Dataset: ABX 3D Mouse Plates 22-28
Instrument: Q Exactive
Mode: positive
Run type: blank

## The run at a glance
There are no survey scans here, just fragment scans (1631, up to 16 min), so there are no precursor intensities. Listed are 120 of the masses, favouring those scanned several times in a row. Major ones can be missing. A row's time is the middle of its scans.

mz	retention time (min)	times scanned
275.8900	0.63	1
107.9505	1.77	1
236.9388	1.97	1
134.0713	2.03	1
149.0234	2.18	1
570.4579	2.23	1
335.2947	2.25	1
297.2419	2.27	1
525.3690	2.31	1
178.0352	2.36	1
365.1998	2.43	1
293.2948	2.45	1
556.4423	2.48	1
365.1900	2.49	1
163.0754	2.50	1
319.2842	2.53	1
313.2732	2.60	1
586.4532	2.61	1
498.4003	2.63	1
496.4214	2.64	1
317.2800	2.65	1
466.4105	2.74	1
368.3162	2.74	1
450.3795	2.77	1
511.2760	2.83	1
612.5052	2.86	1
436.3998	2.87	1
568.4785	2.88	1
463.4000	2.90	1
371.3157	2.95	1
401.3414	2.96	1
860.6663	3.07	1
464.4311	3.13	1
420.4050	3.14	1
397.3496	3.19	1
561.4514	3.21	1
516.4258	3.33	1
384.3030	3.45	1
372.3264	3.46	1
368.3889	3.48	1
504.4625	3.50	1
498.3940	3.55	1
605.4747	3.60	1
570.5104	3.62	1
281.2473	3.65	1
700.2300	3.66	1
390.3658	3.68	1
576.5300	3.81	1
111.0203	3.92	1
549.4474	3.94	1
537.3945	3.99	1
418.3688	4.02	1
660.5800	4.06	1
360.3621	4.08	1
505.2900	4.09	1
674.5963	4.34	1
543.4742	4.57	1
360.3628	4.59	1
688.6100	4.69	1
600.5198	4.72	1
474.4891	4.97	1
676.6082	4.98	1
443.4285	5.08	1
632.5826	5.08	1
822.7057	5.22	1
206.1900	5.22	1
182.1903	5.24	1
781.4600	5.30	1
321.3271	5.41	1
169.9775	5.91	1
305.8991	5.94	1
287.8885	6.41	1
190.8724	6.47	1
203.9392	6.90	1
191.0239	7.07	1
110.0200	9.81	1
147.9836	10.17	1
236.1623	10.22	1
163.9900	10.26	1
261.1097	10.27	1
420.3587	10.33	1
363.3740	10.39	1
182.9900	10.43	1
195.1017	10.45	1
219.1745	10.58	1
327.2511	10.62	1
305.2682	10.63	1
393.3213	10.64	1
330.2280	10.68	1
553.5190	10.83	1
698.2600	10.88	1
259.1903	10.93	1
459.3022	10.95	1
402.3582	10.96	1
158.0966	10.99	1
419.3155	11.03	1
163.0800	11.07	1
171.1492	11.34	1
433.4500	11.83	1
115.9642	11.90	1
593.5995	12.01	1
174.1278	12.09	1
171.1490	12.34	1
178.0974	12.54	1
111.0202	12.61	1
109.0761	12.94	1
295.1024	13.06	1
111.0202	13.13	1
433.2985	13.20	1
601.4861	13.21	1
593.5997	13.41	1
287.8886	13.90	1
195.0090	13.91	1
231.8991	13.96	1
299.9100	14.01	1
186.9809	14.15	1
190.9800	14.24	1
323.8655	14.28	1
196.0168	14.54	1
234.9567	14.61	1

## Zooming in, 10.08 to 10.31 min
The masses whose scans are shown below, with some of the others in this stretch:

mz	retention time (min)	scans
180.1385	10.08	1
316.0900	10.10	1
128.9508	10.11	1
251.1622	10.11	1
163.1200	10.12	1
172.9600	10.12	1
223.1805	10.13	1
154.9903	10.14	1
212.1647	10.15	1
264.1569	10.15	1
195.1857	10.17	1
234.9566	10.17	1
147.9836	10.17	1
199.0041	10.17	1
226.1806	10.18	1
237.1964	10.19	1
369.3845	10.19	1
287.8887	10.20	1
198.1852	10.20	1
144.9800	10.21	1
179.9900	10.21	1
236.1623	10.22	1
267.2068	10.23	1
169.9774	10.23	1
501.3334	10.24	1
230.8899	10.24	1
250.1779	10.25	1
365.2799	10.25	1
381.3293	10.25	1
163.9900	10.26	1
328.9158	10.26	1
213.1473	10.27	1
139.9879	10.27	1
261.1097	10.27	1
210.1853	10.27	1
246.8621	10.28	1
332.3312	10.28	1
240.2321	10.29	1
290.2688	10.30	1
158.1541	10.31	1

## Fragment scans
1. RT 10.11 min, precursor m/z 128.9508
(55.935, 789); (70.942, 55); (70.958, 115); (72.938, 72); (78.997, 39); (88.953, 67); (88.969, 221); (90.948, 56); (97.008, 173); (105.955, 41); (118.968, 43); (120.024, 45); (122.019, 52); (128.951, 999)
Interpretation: Reads as inorganic or metal-containing ion. Estimated probability 0.80.

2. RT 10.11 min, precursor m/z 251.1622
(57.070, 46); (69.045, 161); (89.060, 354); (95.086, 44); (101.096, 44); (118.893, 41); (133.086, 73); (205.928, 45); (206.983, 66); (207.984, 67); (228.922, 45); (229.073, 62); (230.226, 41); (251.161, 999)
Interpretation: By mass alone: 101.096 C6H13O+, 95.086 C7H11+, 89.060 C4H9O2+, 57.070 C4H9+. Possible markers: 89.060 (polyethylene glycol unit).

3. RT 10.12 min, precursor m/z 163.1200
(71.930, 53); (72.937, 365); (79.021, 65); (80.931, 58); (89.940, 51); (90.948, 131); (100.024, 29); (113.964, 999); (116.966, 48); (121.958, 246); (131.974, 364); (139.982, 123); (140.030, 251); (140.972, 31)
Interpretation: Reads as inorganic or metal-containing ion. Estimated probability 0.80.

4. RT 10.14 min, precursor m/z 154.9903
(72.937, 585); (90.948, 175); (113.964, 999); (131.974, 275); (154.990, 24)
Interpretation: Reads as inorganic or metal-containing ion. Estimated probability 0.80.

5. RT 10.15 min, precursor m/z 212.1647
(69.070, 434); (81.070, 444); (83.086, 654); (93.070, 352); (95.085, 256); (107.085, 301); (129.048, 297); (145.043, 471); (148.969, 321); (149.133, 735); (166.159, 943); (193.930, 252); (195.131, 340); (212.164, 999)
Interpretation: Composition C12H22NO2+; not identified further. Estimated probability 1.00.
Peaks:
- 69.070: C5H9+
- 81.070: C6H9+
- 83.086: C6H11+
- 93.070: C7H9+
- 95.085: C7H11+
- 107.085: C8H11+
- 149.133: C11H17+ (CH5NO2 lost)
- 166.159: C11H20N+ (CH2O2 lost)
- 212.164: C12H22NO2+ (precursor)

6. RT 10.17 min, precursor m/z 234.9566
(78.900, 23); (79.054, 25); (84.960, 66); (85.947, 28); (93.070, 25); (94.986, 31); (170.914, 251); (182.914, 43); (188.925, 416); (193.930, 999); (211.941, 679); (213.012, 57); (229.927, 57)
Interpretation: Reads as inorganic or metal-containing ion. Estimated probability 0.80.

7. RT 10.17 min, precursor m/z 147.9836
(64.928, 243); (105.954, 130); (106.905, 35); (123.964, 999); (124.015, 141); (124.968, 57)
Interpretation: Reads as inorganic or metal-containing ion. Estimated probability 0.80.

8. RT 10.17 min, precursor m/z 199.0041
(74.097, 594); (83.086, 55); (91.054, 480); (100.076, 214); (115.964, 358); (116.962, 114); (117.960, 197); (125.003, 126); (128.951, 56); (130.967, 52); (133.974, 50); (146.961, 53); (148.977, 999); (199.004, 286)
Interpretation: Reads as inorganic or metal-containing ion. Estimated probability 0.80.

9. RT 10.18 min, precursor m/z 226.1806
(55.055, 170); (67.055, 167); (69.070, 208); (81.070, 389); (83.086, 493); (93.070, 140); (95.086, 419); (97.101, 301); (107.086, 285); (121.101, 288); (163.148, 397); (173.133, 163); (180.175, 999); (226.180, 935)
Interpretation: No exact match. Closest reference: FA 13:1;O2 ([M+H-H2O]+ 227.1642), shifted by -0.9840 (+HN -O). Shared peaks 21, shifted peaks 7. Ion formula C13H24NO2+. Reads as O replaced by NH (such as acid to amide). The formula is firmer than the structure.
Peaks:
- 55.055: C4H7+
- 67.055: C5H7+
- 69.070: C5H9+
- 81.070: C6H9+
- 83.086: C6H11+
- 93.070: C7H9+
- 95.086: C7H11+
- 97.101: C7H13+
- 107.086: C8H11+
- 121.101: C9H13+
- 163.148: C12H19+ (CH5NO2 lost)
- 180.175: C12H22N+ (CH2O2 lost)
- 226.180: C13H24NO2+ (precursor)

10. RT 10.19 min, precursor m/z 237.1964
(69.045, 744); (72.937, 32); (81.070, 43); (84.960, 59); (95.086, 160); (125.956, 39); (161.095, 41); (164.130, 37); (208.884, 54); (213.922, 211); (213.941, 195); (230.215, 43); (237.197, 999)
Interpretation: Tentative composition C14H25N2O+. This spectrum alone may not be enough to confirm it. Estimated probability 0.82.
Peaks:
- 69.045: C3H5N2+
- 81.070: C6H9+
- 95.086: C7H11+
- 237.197: C14H25N2O+ (precursor)

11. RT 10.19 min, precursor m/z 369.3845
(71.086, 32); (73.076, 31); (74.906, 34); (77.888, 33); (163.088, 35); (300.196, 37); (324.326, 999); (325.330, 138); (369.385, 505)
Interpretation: [M+H]+ of C23H48N2O; a weak lead is Stearamidopropyl dimethylamine, CCCCCCCCCCCCCCCCCC(=O)NCCCN(C)C or something close to it. Estimated probability 0.52. Class: Fatty Acyls.
Peaks:
- 324.326: C21H42NO+ (C2H7N lost)
- 369.385: C23H49N2O+ (precursor)
Candidates for C23H48N2O [M+H]+, with the chance of each:
- Stearamidopropyl dimethylamine, CCCCCCCCCCCCCCCCCC(=O)NCCCN(C)C: 45%
- N-[3-(dimethylamino)propyl]-16-methylheptadecanamide, CC(C)CCCCCCCCCCCCCCC(=O)NCCCN(C)C: 3%
- other: 52%

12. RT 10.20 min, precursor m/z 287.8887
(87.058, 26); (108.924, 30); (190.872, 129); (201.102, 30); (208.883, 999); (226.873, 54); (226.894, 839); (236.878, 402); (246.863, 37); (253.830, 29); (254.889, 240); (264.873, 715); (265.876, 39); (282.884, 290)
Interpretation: Reads as inorganic or metal-containing ion. Estimated probability 0.80.

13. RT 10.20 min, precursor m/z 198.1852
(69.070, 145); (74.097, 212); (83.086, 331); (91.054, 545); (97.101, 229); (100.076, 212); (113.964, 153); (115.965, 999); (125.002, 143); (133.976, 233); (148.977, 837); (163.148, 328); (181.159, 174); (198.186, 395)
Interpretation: Likely formula C12H23NO ([M+H]+, ion C12H24NO+). Estimated probability 0.79.
Peaks:
- 69.070: C5H9+
- 74.097: C4H12N+
- 83.086: C6H11+
- 91.054: C7H7+
- 97.101: C7H13+
- 100.076: C5H10NO+ (C7H14 lost)
- 163.148: C12H19+ (H2O + NH3 lost)
- 181.159: C12H21O+ (NH3 lost)
- 198.186: C12H24NO+ (precursor)

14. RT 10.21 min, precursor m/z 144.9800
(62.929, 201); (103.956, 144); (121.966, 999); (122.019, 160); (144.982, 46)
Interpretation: Reads as inorganic or metal-containing ion. Estimated probability 0.80.

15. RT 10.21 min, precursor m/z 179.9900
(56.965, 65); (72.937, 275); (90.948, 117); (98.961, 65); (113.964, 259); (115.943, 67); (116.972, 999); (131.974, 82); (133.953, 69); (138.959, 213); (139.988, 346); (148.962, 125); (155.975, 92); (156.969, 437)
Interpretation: Reads as inorganic or metal-containing ion. Estimated probability 0.80.

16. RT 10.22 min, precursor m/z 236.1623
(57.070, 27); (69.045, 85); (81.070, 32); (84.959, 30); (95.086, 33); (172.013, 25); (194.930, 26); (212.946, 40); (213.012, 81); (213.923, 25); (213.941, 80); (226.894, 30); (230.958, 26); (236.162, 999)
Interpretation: By mass alone: 95.086 C7H11+, 81.070 C6H9+, 57.070 C4H9+.

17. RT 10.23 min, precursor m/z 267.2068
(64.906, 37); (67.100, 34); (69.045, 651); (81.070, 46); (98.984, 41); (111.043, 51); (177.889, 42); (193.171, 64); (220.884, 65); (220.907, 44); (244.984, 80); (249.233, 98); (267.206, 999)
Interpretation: Likely formula C15H26N2O2 ([M+H]+, ion C15H27N2O2+). Estimated probability 0.79.
Peaks:
- 69.045: C3H5N2+
- 81.070: C6H9+
- 111.043: C6H7O2+
- 193.171: C12H21N2+ (C3H6O2 lost)
- 267.206: C15H27N2O2+ (precursor)
Candidates for C15H26N2O2 [M+H]+, with the chance of each:
- 12-imidazol-1-yldodecanoic acid, O=C(O)CCCCCCCCCCCn1ccnc1: 13%
- methyl 11-imidazol-1-ylundecanoate, COC(=O)CCCCCCCCCCn1ccnc1: 5%
- other: 82%

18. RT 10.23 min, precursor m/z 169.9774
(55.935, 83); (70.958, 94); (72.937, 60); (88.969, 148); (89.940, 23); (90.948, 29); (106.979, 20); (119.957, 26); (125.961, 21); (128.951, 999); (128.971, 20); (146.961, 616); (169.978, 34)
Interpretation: Reads as inorganic or metal-containing ion. Estimated probability 0.80.

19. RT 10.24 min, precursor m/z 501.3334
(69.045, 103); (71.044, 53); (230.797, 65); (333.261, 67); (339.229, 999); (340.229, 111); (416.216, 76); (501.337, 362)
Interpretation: Formula candidates: C29H45N2O5+ 0.09. By mass alone: 69.045 C3H5N2+.

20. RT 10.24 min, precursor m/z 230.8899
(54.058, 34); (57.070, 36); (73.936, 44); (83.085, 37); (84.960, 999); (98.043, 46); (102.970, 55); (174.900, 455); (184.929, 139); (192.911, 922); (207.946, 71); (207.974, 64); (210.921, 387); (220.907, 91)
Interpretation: Reads as inorganic or metal-containing ion. Estimated probability 0.80.

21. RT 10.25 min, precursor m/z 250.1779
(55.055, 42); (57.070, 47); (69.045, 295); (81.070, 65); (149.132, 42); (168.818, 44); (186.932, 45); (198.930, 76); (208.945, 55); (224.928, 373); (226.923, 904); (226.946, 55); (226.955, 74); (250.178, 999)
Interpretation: Reads as inorganic or metal-containing ion. Estimated probability 0.80.

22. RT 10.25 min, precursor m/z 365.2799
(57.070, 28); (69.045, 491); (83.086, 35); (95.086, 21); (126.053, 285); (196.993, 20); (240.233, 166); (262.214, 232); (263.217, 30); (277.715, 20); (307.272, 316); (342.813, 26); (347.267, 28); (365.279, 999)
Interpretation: By mass alone: 83.086 C6H11+, 69.045 C3H5N2+, 57.070 C4H9+.

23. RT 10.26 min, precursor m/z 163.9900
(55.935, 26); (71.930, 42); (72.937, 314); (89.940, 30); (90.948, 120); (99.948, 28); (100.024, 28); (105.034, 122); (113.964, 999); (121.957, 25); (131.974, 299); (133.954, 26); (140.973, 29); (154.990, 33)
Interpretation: Reads as inorganic or metal-containing ion. Estimated probability 0.80.

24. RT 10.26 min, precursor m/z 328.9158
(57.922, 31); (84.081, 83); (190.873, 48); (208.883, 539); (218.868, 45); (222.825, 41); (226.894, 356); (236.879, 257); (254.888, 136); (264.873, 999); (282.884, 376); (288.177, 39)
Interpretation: Reads as inorganic or metal-containing ion. Estimated probability 0.80.

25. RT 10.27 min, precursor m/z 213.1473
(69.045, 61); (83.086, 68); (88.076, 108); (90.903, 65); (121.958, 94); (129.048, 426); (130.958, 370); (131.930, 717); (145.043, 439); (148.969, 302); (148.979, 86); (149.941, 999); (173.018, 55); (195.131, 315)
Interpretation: Reads as inorganic or metal-containing ion. This scan alone may not settle the call. Estimated probability 0.78.

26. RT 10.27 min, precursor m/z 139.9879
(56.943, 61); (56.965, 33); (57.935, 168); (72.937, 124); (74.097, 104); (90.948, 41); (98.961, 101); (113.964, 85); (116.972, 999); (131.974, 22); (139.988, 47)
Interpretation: Reads as inorganic or metal-containing ion. Estimated probability 0.80.

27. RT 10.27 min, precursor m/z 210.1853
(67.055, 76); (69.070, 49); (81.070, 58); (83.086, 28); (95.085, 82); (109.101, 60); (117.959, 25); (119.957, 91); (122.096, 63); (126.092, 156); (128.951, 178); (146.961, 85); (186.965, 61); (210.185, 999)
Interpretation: Composition C13H24NO+; not identified further. This scan alone may not settle the call. Estimated probability 0.94.
Peaks:
- 67.055: C5H7+
- 69.070: C5H9+
- 81.070: C6H9+
- 83.086: C6H11+
- 95.085: C7H11+
- 109.101: C8H13+
- 122.096: C8H12N+ (C5H12O lost)
- 126.092: C7H12NO+ (C6H12 lost)
- 210.185: C13H24NO+ (precursor)
Candidates for C13H23NO [M+H]+, with the chance of each:
- N-prop-2-ynyldecanamide, C#CCNC(=O)CCCCCCCCC: 8%
- SW-B, CCCCC(C)C=C(C)C=C(C)C(N)=O: 4%
- other: 88%

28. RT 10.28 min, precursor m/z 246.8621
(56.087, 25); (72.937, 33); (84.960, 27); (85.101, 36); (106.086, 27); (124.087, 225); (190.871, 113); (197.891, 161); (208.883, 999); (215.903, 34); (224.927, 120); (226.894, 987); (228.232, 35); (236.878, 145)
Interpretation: Reads as inorganic or metal-containing ion. Estimated probability 0.80.

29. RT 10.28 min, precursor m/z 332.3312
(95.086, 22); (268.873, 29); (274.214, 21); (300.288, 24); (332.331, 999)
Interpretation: Composition C23H42N+; not identified further. This scan alone may not settle the call.

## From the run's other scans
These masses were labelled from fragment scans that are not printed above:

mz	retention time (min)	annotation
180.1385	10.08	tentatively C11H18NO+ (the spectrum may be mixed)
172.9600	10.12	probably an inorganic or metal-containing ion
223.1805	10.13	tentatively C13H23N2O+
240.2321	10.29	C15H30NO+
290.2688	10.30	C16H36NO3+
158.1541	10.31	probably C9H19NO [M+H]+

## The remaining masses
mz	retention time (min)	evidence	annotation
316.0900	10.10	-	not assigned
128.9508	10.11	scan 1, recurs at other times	probably an inorganic or metal-containing ion (perhaps background, or a peak's tail)
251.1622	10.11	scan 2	not assigned
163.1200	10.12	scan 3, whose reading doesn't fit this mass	not assigned
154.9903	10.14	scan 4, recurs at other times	probably an inorganic or metal-containing ion (perhaps background, or a peak's tail)
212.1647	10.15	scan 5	C12H22NO2+
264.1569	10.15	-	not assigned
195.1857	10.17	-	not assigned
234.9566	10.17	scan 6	probably an inorganic or metal-containing ion
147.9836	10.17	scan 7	probably an inorganic or metal-containing ion
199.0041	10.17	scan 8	probably an inorganic or metal-containing ion
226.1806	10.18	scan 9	C13H24NO2+
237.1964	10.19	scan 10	tentatively C14H25N2O+
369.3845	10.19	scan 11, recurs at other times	tentatively Stearamidopropyl dimethylamine or an isomer, C23H48N2O [M+H]+, usually a lab contaminant (perhaps background, or a peak's tail)
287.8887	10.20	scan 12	probably an inorganic or metal-containing ion
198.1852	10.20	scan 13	probably C12H23NO [M+H]+
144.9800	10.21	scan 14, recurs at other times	probably an inorganic or metal-containing ion (perhaps background, or a peak's tail)
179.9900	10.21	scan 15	probably an inorganic or metal-containing ion
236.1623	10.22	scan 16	not assigned
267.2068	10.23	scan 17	probably C15H26N2O2 [M+H]+
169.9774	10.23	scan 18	probably an inorganic or metal-containing ion
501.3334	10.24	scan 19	not assigned
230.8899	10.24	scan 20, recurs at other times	probably an inorganic or metal-containing ion (perhaps background, or a peak's tail)
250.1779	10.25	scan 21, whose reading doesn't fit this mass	not assigned
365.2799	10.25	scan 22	not assigned
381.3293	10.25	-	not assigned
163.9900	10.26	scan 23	probably an inorganic or metal-containing ion
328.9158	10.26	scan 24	probably an inorganic or metal-containing ion
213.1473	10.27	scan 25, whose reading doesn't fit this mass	not assigned
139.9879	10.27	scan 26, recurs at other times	probably an inorganic or metal-containing ion (perhaps background, or a peak's tail)
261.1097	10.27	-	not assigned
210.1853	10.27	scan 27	probably C13H24NO+
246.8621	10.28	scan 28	probably an inorganic or metal-containing ion
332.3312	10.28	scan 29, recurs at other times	probably C23H42N+ (perhaps background, or a peak's tail)